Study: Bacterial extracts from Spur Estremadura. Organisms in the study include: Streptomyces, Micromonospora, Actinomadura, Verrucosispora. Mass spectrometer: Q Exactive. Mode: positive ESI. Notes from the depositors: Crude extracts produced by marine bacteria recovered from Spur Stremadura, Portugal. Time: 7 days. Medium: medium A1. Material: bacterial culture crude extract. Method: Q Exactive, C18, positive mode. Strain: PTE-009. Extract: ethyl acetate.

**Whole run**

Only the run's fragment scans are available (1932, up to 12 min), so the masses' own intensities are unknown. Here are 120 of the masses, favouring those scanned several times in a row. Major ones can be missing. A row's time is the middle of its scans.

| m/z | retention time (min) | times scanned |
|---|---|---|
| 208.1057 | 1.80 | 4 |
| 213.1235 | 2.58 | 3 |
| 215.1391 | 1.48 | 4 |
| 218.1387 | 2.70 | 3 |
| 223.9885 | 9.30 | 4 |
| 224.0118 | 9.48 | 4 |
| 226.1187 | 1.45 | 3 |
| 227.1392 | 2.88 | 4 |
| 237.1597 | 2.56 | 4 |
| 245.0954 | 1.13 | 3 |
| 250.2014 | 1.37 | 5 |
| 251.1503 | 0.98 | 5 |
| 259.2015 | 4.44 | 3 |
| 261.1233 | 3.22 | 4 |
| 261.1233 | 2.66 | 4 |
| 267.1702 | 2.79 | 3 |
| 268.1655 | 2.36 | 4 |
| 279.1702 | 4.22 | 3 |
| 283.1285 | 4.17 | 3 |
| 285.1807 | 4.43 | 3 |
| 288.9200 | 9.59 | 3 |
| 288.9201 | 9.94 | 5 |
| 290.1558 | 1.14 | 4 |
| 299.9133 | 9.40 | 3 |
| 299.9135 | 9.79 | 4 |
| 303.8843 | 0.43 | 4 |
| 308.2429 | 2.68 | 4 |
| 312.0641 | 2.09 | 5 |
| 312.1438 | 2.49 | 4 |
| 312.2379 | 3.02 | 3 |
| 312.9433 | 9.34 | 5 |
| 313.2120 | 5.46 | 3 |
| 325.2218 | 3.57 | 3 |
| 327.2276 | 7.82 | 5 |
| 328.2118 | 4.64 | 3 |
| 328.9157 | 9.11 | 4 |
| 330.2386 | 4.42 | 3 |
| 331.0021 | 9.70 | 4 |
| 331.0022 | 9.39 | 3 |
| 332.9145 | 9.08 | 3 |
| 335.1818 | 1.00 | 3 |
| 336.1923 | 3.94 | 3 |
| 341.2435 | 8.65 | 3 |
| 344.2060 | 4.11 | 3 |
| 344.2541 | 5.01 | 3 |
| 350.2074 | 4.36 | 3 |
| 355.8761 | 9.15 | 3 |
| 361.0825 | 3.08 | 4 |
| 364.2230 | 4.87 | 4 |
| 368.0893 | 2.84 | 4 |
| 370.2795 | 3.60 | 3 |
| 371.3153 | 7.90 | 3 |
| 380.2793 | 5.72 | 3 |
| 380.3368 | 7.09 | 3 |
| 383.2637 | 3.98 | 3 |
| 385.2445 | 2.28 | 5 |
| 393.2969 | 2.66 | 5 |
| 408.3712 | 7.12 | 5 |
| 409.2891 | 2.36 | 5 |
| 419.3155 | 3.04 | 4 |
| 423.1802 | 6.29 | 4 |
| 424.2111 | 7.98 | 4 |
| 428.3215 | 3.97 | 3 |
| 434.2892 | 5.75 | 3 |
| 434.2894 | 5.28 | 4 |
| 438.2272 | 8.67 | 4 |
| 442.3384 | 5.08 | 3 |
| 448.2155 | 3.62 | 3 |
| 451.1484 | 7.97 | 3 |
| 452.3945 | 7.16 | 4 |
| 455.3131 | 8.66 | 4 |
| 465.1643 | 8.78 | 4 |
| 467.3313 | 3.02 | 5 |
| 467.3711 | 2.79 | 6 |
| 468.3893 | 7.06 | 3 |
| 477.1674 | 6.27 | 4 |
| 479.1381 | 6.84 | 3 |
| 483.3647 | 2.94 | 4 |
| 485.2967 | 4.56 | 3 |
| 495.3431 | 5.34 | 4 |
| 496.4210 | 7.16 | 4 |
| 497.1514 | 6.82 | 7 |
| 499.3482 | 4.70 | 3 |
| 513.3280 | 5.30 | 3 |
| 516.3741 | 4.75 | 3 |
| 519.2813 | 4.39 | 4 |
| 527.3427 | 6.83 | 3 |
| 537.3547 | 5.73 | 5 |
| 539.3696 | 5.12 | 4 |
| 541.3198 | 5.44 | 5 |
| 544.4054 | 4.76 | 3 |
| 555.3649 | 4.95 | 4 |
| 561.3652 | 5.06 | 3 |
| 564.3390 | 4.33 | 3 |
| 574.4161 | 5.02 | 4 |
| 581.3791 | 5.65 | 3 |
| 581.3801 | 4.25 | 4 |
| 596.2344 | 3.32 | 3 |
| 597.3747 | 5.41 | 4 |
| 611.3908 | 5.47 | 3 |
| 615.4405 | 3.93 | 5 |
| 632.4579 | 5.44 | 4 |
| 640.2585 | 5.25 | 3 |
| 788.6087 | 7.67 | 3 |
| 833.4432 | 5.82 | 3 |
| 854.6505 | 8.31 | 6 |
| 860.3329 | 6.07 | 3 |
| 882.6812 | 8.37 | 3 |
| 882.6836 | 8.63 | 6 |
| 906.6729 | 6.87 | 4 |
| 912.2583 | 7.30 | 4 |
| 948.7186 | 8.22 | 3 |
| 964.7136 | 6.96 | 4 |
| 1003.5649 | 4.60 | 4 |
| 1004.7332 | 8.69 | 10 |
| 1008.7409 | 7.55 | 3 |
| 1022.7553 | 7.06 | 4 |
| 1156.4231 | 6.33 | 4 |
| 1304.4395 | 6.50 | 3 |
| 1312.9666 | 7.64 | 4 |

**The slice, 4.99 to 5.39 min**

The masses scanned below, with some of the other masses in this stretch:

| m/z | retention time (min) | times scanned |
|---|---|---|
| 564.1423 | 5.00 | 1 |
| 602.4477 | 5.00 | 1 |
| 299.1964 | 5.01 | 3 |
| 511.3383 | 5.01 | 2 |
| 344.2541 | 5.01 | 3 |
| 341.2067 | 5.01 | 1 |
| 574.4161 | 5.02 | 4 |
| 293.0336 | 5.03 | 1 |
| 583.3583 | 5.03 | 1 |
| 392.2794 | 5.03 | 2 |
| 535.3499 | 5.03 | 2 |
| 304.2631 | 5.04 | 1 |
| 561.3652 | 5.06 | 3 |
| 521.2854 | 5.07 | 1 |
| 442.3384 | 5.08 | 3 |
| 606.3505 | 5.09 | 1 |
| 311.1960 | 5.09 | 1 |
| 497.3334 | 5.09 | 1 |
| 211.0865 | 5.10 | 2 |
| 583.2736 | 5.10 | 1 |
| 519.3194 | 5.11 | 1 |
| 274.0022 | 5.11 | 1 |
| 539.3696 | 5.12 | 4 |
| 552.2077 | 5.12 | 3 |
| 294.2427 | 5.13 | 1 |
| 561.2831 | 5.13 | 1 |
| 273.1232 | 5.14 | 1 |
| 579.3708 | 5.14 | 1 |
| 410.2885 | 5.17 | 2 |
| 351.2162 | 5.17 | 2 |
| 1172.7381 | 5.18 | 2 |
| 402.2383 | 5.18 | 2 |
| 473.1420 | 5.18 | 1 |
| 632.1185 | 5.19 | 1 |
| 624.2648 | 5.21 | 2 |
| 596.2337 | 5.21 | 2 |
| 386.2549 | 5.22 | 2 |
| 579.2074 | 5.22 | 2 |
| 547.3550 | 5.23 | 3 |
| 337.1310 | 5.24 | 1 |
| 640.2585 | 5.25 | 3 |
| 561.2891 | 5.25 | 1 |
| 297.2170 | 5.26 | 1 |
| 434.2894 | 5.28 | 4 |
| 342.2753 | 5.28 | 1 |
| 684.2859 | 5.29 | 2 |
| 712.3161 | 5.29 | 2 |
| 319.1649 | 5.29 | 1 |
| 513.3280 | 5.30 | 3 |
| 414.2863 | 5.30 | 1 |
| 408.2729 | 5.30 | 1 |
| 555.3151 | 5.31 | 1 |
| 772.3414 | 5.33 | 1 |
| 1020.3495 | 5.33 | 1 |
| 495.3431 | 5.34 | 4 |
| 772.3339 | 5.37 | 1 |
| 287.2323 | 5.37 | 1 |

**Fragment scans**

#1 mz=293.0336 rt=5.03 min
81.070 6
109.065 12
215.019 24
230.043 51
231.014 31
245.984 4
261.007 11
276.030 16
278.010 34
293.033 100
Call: Ranked ion formulas (unconfirmed): C11H9N4O4S+ 0.31; C10H13O8S+ 0.09. Precursor loses CH4O to 261.007.

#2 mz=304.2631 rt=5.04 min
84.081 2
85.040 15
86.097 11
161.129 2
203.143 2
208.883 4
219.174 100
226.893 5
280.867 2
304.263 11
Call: Ion C20H34NO+, likely [M+H]+ of C20H33NO; structure open. Estimated probability 0.95.
Structure candidates for C20H33NO [M+H]+, most likely first: 2,6-ditert-butyl-4-(piperidin-1-ylmethyl)phenol, CC(C)(C)c1cc(CN2CCCCC2)cc(C(C)(C)C)c1O, p=39%; 2,6-ditert-butyl-4-[(cyclopentylamino)methyl]phenol, CC(C)(C)c1cc(CNC2CCCC2)cc(C(C)(C)C)c1O, p=4%; other, p=57%
Peaks: 86.097 C5H12N+; 219.174 C15H23O+; 304.263 C20H34NO+ precursor

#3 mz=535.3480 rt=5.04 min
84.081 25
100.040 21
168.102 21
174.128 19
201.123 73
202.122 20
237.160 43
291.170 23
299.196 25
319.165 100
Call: Ranked ion formulas (unconfirmed): C28H47N4O6+ 0.20; C26H52N2O7P+ 0.11. Low-mass fragments fit 84.081 C5H10N+.

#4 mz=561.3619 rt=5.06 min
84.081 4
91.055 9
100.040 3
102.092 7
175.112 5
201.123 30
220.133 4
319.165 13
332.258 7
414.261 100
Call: [M+H]+ of C25H48N6O8: deferoxamine, CC(=O)N(O)CCCCCNC(=O)CCC(=O)N(O)CCCCCNC(=O)CCC(=O)N(O)CCCCCN, or an isomer much like it. Estimated probability 0.97.
Peaks: 91.055 C7H7+; 102.092 C5H12NO+; 175.112 C12H15O+; 201.123 C9H17N2O3+; 319.165 C12H23N4O6+

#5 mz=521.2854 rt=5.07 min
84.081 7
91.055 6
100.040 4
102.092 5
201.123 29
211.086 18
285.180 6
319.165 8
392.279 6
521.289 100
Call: Low-mass fragments fit 84.081 C5H10N+.

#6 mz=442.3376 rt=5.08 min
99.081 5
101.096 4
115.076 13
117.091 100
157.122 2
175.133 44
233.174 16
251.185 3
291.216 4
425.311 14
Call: [M+NH4]+ of C21H44O8, probably PPG (7), CC(O)COC(C)COC(C)COC(C)COC(C)COC(C)COC(C)CO. Estimated probability 0.76.
Structure candidates for C21H44O8 [M+NH4]+, most likely first: PPG (7), CC(O)COC(C)COC(C)COC(C)COC(C)COC(C)COC(C)CO, p=76%; CC(O)COCC(C)OCC(C)OCC(C)OCC(C)OCC(C)OCC(C)O, p=4%; other, p=20%
Peaks: 99.081 C6H11O+; 115.076 C6H11O2+; 117.091 C6H13O2+; 175.133 C9H19O3+; 233.174 C12H25O4+; 425.311 C21H45O8+

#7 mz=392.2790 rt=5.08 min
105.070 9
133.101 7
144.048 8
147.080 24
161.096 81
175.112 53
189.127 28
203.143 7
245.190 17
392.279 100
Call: Ion formula C23H38NO4+; adduct and structure open. This ion alone may not settle the call. Estimated probability 0.90.
Peaks: 105.070 C8H9+; 133.101 C10H13+; 147.080 C10H11O+; 161.096 C11H13O+; 175.112 C12H15O+; 189.127 C13H17O+; 203.143 C14H19O+; 245.190 C17H25O+; 392.279 C23H38NO4+ precursor

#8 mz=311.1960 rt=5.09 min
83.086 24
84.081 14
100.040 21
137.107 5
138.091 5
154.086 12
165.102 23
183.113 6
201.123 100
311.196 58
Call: Ion formula C16H27N2O4+; adduct and structure open. Estimated probability 0.95.
Peaks: 83.086 C6H11+; 84.081 C5H10N+; 100.040 C4H6NO2+; 137.107 C8H13N2+; 138.091 C8H12NO+; 154.086 C8H12NO2+; 165.102 C9H13N2O+; 183.113 C9H15N2O2+; 201.123 C9H17N2O3+; 311.196 C16H27N2O4+ precursor

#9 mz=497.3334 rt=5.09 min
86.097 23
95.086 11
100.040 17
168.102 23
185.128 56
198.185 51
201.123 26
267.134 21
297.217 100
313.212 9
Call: Low-mass fragments fit 86.097 C5H12N+.

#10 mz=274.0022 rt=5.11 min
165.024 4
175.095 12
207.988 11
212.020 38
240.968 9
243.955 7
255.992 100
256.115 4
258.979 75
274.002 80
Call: Ranked ion formulas (unconfirmed): C9H8NO7S+ 0.48. Precursor loses H2O to 255.992.

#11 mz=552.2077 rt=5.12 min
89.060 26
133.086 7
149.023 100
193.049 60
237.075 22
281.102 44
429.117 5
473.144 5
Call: Ion C26H34NO12+, likely [M+NH4]+ of C26H30O12; structure open. Estimated probability 0.99. Class: Carboxylic acids and derivatives.
Peaks: 89.060 C4H9O2+; 133.086 C6H13O3+; 149.023 C8H5O3+; 193.049 C10H9O4+; 237.075 C12H13O5+; 281.102 C14H17O6+; 473.144 C24H25O10+

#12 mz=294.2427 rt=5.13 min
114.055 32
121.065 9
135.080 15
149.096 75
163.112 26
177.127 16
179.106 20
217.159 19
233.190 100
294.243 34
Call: Ion C18H32NO2+, likely [M+H]+ of C18H31NO2; structure open. Estimated probability 0.82.
Peaks: 114.055 C5H8NO2+; 121.065 C8H9O+; 135.080 C9H11O+; 149.096 C10H13O+; 163.112 C11H15O+; 177.127 C12H17O+; 179.106 C11H15O2+; 217.159 C15H21O+; 233.190 C16H25O+; 294.243 C18H32NO2+ precursor

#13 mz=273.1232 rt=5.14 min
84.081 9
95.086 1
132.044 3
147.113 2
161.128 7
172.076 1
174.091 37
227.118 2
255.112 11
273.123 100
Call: Ion formula probably C15H17N2O3+. Estimated probability 0.85.
Structure candidates for C15H18N2O4 [M+H-H2O]+, most likely first: COc1ccc2[nH]cc(CCNC(=O)CCC(=O)O)c2c1, p=14%; other, p=86%
Peaks: 84.081 C5H10N+; 132.044 C8H6NO+; 174.091 C11H12NO+; 227.118 C14H15N2O+; 255.112 C15H15N2O2+; 273.123 C15H17N2O3+ precursor

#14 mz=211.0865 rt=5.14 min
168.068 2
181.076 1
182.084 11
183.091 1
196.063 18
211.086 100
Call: Ion C13H11N2O+, likely [M+H]+ of C13H10N2O; structure open. Estimated probability 0.99. Class: Diazanaphthalenes.
Structure candidates for C13H10N2O [M+H]+, most likely first: 1-Methoxyphenazine, COc1cccc2nc3ccccc3nc12, p=46%; Pyocyanin, C[n+]1c2ccccc2nc2c([O-])cccc21, p=8%; other, p=46%
Peaks: 183.091 C12H11N2+; 211.086 C13H11N2O+ precursor

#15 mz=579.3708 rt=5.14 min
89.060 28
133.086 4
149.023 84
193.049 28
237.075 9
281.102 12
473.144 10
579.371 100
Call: Ion C27H56NaO11+, likely [M+Na]+ of C27H56O11; structure open. This ion alone may not settle the call. Estimated probability 0.83.
Peaks: 89.060 C4H9O2+; 133.086 C6H13O3+; 579.371 C27H56NaO11+ precursor

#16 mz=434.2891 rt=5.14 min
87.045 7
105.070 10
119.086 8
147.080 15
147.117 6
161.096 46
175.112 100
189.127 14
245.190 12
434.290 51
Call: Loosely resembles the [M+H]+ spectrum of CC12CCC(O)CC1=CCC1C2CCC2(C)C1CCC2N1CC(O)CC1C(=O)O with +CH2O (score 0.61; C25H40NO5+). Ranked ion formulas (unconfirmed): C25H40NO5+ 0.41. Low-mass fragments fit 87.045 C4H7O2+.

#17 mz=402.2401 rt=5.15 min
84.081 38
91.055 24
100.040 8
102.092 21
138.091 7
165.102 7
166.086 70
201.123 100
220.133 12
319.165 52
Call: Ranked ion formulas (unconfirmed): C22H32N3O4+ 0.23. Low-mass fragments fit 84.081 C5H10N+.

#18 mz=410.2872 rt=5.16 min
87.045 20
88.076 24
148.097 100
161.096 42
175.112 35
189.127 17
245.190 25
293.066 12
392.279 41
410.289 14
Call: Ion C23H40NO5+, likely [M+H]+ of C23H39NO5; structure open. Estimated probability 0.83.
Peaks: 87.045 C4H7O2+; 88.076 C4H10NO+; 148.097 C6H14NO3+; 161.096 C11H13O+; 175.112 C12H15O+; 189.127 C13H17O+; 245.190 C17H25O+; 392.279 C23H38NO4+; 410.289 C23H40NO5+ precursor

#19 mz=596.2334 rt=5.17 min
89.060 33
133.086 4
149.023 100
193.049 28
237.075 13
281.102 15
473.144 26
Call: Ion C28H38NO13+, likely [M+NH4]+ of C28H34O13; structure open. Estimated probability 0.99.
Structure candidates for C28H34O13 [M+NH4]+, most likely first: O=C(OCCOCCO)c1ccccc1C(=O)OCCOCCOC(=O)c1ccccc1C(=O)OCCOCCO, p=14%; other, p=86%
Peaks: 89.060 C4H9O2+; 133.086 C6H13O3+; 149.023 C8H5O3+; 193.049 C10H9O4+; 237.075 C12H13O5+; 281.102 C14H17O6+

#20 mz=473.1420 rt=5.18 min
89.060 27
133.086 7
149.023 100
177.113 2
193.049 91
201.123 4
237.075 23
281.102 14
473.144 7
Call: Ion formula probably C24H25O10+. Possibly formed in the source. Estimated probability 0.81.
Peaks: 89.060 C4H9O2+; 133.086 C6H13O3+; 149.023 C8H5O3+; 193.049 C10H9O4+; 237.075 C12H13O5+; 281.102 C14H17O6+; 473.144 C24H25O10+ precursor

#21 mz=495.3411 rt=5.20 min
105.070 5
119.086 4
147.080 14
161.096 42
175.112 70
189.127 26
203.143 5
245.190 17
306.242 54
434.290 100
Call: Ion formula probably C25H48N2NaO6+. This ion alone may not settle the call. Estimated probability 0.64.
Peaks: 105.070 C8H9+; 147.080 C10H11O+; 434.290 C23H41NNaO5+

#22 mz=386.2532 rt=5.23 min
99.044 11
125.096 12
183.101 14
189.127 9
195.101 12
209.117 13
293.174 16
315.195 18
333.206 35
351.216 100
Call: Ion C20H36NO6+, likely [M+NH4]+ of C20H32O6; structure open. Estimated probability 0.90.
Peaks: 99.044 C5H7O2+; 125.096 C8H13O+; 183.101 C10H15O3+; 189.127 C13H17O+; 195.101 C11H15O3+; 209.117 C12H17O3+; 293.174 C17H25O4+; 315.195 C20H27O3+; 333.206 C20H29O4+; 351.216 C20H31O5+

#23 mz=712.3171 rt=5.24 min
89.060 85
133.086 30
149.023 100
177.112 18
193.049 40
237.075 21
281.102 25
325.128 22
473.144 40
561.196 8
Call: Ion formula probably C34H50NO15+. Estimated probability 0.70.
Peaks: 89.060 C4H9O2+; 133.086 C6H13O3+; 149.023 C8H5O3+; 177.112 C8H17O4+; 193.049 C10H9O4+; 237.075 C12H13O5+; 281.102 C14H17O6+; 325.128 C16H21O7+

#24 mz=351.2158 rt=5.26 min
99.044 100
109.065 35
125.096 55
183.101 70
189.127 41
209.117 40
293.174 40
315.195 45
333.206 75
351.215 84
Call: Comes out with scan 22, and together they fit one molecule, C20H32O6, as [M+NH4]+ there and [M+H-H2O]+ here. So this ion is probably C20H31O5+.
Peaks: 99.044 C5H7O2+; 109.065 C7H9O+; 125.096 C8H13O+; 183.101 C10H15O3+; 189.127 C13H17O+; 209.117 C12H17O3+; 293.174 C17H25O4+; 315.195 C20H27O3+; 333.206 C20H29O4+; 351.215 C20H31O5+ precursor

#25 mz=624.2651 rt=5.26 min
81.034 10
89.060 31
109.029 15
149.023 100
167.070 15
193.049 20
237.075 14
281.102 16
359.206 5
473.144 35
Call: Ion C30H42NO13+, likely [M+NH4]+ of C30H38O13; structure open. Estimated probability 0.83.
Peaks: 81.034 C5H5O+; 89.060 C4H9O2+; 109.029 C6H5O2+; 149.023 C8H5O3+; 167.070 C9H11O3+; 193.049 C10H9O4+; 237.075 C12H13O5+; 281.102 C14H17O6+; 359.206 C18H31O7+

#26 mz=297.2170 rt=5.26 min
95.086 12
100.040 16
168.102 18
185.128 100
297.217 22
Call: Ion C16H29N2O3+, likely [M+H]+ of C16H28N2O3; structure open. Estimated probability 0.73.
Peaks: 95.086 C7H11+; 100.040 C4H6NO2+; 168.102 C9H14NO2+; 185.128 C9H17N2O2+; 297.217 C16H29N2O3+ precursor

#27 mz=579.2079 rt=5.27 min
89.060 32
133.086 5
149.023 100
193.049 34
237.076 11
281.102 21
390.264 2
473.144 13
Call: Appears at about the same time as scan 19, and together they fit one molecule, C28H34O13, as [M+NH4]+ there and [M+H]+ here. So this ion is probably C28H35O13+.
Structure candidates for C28H34O13 [M+H]+, most likely first: O=C(OCCOCCO)c1ccccc1C(=O)OCCOCCOC(=O)c1ccccc1C(=O)OCCOCCO, p=25%; other, p=75%
Peaks: 89.060 C4H9O2+; 133.086 C6H13O3+; 149.023 C8H5O3+; 193.049 C10H9O4+; 237.076 C12H13O5+; 281.102 C14H17O6+; 473.144 C24H25O10+

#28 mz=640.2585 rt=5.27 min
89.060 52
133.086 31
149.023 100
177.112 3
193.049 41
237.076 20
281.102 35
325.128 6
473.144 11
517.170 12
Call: Ion C30H42NO14+, likely [M+NH4]+ of C30H38O14; structure open. Estimated probability 0.91. Class: Benzene and substituted derivatives.
Peaks: 89.060 C4H9O2+; 133.086 C6H13O3+; 149.023 C8H5O3+; 193.049 C10H9O4+; 237.076 C12H13O5+; 281.102 C14H17O6+; 325.128 C16H21O7+

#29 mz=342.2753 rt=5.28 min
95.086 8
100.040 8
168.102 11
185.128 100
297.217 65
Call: Ranked ion formulas (unconfirmed): C18H36N3O3+ 0.62. The first would be C18H35N3O3 as [M+H]+. Under C18H36N3O3+: assigned ions: 297.217 C16H29N2O3+, 185.128 C9H17N2O2+, 168.102 C9H14NO2+, 100.040 C4H6NO2+, 95.086 C7H11+. Precursor loses C2H7N to 297.217.

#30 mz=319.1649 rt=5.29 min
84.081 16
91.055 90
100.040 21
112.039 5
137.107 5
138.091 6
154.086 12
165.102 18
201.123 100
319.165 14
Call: [M+H]+ of C17H22N2O4; best candidate, uncertain: Terragine B, O=C(Cc1ccccc1)N(O)CCCCCN1C(=O)CCC1=O. Estimated probability 0.64.
Structure candidates for C17H22N2O4 [M+H]+, most likely first: Terragine B, O=C(Cc1ccccc1)N(O)CCCCCN1C(=O)CCC1=O, p=64%; other, p=36%
Peaks: 84.081 C5H10N+; 91.055 C7H7+; 100.040 C4H6NO2+; 112.039 C5H6NO2+; 137.107 C8H13N2+; 138.091 C8H12NO+; 154.086 C8H12NO2+; 165.102 C9H13N2O+; 201.123 C9H17N2O3+; 319.165 C17H23N2O4+ precursor

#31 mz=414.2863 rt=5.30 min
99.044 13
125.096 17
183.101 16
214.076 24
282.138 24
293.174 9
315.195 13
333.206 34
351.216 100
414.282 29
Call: Ion formula probably C22H40NO6+. Estimated probability 0.58.
Peaks: 99.044 C5H7O2+; 125.096 C8H13O+; 183.101 C10H15O3+; 315.195 C20H27O3+; 333.206 C20H29O4+; 351.216 C20H31O5+; 414.282 C22H40NO6+ precursor

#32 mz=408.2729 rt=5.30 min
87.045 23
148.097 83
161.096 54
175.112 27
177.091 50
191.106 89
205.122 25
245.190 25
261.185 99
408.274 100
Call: Ion formula probably C23H38NO5+. Estimated probability 0.82.
Peaks: 87.045 C4H7O2+; 148.097 C6H14NO3+; 161.096 C11H13O+; 175.112 C12H15O+; 177.091 C11H13O2+; 191.106 C12H15O2+; 205.122 C13H17O2+; 245.190 C17H25O+; 261.185 C17H25O2+; 408.274 C23H38NO5+ precursor

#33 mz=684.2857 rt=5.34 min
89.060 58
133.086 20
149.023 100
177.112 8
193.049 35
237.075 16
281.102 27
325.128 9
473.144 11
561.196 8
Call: Ion C32H46NO15+, likely [M+NH4]+ of C32H42O15; structure open. Estimated probability 0.95. Class: Benzene and substituted derivatives.
Structure candidates for C32H42O15 [M+NH4]+, most likely first: O=C(OCCOCCO)c1ccccc1C(=O)OCCOCCOC(=O)c1ccccc1C(=O)OCCOCCOCCOCCO (in silico), p=16%; other, p=84%
Peaks: 89.060 C4H9O2+; 133.086 C6H13O3+; 149.023 C8H5O3+; 177.112 C8H17O4+; 193.049 C10H9O4+; 237.075 C12H13O5+; 281.102 C14H17O6+; 325.128 C16H21O7+

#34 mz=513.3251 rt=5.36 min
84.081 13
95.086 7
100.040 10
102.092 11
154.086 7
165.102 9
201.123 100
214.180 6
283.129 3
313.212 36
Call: Ion C25H45N4O7+, likely [M+H]+ of C25H44N4O7; structure open. Estimated probability 0.95.
Peaks: 84.081 C5H10N+; 95.086 C7H11+; 100.040 C4H6NO2+; 102.092 C5H12NO+; 154.086 C8H12NO2+; 165.102 C9H13N2O+; 201.123 C9H17N2O3+; 214.180 C12H24NO2+

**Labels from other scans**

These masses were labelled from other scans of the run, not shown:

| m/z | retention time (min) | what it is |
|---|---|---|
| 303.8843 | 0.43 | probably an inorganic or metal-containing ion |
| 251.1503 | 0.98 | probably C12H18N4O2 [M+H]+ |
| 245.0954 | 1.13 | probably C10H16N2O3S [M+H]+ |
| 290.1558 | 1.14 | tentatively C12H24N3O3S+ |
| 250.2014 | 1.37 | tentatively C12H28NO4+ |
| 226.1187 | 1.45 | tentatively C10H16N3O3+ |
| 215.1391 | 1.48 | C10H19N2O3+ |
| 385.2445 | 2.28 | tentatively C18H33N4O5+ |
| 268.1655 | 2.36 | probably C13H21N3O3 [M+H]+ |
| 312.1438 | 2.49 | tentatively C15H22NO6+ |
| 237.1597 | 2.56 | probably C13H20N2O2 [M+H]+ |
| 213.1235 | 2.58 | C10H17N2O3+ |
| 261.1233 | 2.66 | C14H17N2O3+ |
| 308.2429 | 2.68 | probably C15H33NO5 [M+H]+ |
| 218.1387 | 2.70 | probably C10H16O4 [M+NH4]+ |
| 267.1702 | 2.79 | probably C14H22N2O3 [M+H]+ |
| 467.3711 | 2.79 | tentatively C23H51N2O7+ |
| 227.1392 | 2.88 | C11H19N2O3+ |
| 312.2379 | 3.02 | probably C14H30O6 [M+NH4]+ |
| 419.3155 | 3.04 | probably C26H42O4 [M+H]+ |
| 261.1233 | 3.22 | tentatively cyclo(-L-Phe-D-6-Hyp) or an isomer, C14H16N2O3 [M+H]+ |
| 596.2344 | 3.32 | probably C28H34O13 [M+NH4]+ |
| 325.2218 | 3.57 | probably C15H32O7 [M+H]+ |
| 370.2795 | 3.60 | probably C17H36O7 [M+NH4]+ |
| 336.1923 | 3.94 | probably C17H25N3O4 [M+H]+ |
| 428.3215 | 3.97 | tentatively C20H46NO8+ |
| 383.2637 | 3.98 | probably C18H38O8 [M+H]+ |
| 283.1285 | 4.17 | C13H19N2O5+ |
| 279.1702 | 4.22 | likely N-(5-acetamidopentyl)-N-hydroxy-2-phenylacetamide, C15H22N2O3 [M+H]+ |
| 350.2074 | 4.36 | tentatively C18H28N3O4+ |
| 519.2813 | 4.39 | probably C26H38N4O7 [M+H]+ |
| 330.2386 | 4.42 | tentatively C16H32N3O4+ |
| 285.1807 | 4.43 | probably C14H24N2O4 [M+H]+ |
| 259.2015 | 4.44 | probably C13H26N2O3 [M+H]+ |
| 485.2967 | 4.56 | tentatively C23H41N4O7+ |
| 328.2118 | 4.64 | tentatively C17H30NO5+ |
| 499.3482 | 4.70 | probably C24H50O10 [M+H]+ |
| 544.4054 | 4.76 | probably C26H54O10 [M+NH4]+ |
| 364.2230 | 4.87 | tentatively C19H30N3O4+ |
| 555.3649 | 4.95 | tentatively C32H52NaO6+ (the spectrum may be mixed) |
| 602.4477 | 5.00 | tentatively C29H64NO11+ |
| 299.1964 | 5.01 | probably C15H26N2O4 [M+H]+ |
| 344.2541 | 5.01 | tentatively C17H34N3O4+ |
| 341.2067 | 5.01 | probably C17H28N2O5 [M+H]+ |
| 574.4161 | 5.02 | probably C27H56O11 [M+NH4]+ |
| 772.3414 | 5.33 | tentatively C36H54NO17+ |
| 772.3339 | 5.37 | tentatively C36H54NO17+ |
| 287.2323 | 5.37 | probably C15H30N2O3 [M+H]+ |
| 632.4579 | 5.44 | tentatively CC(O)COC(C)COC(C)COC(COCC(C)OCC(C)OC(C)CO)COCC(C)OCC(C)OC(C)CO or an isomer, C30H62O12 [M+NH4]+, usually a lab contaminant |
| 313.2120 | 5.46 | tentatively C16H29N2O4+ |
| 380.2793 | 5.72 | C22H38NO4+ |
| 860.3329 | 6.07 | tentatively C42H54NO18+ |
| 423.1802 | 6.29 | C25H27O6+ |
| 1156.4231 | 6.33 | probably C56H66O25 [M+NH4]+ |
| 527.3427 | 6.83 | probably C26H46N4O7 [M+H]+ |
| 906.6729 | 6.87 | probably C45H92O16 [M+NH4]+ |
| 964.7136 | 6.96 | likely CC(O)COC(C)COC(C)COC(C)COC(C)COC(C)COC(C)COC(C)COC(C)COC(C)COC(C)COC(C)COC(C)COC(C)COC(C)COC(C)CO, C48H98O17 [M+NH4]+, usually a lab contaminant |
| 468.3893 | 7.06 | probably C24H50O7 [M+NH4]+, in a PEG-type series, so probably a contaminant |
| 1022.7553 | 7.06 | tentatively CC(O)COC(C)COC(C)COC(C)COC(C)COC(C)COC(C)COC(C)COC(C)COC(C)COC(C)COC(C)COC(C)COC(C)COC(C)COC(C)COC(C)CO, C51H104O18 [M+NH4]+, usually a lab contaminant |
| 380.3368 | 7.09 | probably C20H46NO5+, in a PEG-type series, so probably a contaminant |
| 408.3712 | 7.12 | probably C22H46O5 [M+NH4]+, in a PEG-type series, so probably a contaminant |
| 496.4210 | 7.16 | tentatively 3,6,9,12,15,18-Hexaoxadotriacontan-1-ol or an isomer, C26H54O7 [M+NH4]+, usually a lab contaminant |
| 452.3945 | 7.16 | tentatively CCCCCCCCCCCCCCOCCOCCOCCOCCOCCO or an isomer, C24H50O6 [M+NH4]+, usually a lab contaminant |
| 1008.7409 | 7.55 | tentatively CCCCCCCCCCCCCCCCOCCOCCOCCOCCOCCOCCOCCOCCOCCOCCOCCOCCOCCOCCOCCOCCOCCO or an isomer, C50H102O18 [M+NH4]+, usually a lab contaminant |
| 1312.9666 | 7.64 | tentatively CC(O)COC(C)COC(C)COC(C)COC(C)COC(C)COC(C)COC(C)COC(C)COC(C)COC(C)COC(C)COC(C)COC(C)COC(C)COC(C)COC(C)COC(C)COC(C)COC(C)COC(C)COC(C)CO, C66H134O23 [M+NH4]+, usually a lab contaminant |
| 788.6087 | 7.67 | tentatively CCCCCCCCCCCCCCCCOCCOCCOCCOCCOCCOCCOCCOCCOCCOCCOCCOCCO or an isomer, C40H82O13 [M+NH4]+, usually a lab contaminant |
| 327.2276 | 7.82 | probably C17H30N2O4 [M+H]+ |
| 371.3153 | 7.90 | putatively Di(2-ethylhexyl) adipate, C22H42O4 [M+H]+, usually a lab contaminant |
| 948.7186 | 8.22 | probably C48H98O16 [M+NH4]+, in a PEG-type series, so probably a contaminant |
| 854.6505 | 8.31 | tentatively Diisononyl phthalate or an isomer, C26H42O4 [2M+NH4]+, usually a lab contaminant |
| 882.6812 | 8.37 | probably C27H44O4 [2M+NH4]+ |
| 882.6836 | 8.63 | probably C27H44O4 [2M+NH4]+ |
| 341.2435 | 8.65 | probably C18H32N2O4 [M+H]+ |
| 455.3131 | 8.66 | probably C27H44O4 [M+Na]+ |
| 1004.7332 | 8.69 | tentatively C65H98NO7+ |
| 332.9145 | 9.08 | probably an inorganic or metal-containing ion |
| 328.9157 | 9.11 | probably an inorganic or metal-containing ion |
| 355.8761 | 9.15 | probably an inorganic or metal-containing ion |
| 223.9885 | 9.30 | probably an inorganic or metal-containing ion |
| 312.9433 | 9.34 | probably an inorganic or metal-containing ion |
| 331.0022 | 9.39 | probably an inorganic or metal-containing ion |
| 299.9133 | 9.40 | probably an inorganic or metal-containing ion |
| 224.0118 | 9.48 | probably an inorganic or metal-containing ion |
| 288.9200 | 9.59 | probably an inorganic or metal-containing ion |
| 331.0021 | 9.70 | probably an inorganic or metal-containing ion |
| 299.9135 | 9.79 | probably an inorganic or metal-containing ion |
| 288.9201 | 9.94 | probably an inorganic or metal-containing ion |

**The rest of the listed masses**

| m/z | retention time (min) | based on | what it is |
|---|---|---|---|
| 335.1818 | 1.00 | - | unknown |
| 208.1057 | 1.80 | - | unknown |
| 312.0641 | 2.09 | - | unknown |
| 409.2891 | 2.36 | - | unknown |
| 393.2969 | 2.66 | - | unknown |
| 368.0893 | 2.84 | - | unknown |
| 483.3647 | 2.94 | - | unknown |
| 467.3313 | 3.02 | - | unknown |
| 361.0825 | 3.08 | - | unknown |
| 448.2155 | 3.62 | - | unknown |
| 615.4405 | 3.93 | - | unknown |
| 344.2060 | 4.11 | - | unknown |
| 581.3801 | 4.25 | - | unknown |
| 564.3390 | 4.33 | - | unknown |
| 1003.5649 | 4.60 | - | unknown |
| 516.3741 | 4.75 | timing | probably [M+NH4]+ of the molecule that gives 499.3482 (C24H50O10) |
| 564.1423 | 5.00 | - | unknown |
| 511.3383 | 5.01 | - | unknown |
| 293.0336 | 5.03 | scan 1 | unknown |
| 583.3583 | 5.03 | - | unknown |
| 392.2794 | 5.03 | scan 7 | probably C23H38NO4+ |
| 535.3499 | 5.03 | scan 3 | unknown |
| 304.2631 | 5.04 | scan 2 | probably C20H33NO [M+H]+ |
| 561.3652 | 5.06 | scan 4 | deferoxamine or an isomer, C25H48N6O8 [M+H]+ |
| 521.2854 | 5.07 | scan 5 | unknown |
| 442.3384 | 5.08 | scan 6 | likely PPG (7), C21H44O8 [M+NH4]+, usually a lab contaminant |
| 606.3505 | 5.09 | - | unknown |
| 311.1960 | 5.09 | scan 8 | C16H27N2O4+ |
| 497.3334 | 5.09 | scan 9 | unknown |
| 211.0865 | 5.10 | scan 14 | probably C13H10N2O [M+H]+ |
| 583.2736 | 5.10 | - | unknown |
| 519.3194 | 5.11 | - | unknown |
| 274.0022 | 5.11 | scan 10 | unknown |
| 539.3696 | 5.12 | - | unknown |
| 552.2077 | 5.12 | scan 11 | probably C26H30O12 [M+NH4]+ |
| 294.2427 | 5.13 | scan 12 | probably C18H31NO2 [M+H]+ |
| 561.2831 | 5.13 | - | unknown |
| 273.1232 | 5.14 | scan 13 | tentatively C15H17N2O3+ |
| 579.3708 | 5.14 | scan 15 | probably C27H56O11 [M+Na]+ |
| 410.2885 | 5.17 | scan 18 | probably C23H39NO5 [M+H]+ |
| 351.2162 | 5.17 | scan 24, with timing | probably [M+H-H2O]+ of the molecule that gives 386.2549 (C20H32O6) |
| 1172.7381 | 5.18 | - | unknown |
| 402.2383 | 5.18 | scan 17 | unknown |
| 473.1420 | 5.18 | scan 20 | tentatively C24H25O10+ |
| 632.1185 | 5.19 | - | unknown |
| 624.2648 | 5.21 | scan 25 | probably C30H38O13 [M+NH4]+ |
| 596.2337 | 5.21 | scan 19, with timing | probably [M+NH4]+ of the molecule that gives 579.2074 (C28H34O13) |
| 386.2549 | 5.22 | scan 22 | probably C20H32O6 [M+NH4]+ |
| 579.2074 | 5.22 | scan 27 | probably C28H34O13 [M+H]+ |
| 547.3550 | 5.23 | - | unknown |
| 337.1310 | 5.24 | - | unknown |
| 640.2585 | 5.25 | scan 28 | probably C30H38O14 [M+NH4]+ |
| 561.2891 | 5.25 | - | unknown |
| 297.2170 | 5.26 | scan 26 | probably C16H28N2O3 [M+H]+ |
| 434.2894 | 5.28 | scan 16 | unknown |
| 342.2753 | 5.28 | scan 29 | unknown |
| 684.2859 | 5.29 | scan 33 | probably C32H42O15 [M+NH4]+ |
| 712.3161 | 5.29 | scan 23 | tentatively C34H50NO15+ |
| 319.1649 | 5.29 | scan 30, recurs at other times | tentatively Terragine B, C17H22N2O4 [M+H]+ (perhaps background, or a peak's tail) |
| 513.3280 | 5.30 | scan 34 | probably C25H44N4O7 [M+H]+ |
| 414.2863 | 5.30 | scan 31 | tentatively C22H40NO6+ |
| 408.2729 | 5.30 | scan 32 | tentatively C23H38NO5+ |
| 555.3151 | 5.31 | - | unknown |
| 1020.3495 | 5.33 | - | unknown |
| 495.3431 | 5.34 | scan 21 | tentatively C25H48N2NaO6+ |
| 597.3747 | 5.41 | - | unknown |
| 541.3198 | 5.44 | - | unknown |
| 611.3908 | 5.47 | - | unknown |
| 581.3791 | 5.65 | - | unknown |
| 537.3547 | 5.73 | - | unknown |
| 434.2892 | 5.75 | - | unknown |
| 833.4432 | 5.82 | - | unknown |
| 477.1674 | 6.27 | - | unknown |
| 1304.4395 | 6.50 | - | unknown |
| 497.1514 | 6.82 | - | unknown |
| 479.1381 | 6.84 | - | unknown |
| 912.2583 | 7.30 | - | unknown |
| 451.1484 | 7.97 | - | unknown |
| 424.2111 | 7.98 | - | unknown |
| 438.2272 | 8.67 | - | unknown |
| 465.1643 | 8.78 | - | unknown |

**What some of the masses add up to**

- At 4.70 min, 2 masses probably come from one molecule, C24H50O10: 499.3482 [M+H]+ and 516.3741 [M+NH4]+.
- At 5.22 min, 2 masses probably come from one molecule, C20H32O6: 386.2549 [M+NH4]+ and 351.2162 [M+H-H2O]+.
- At 5.22 min, 2 masses probably come from one molecule, C28H34O13: 579.2074 [M+H]+ and 596.2337 [M+NH4]+.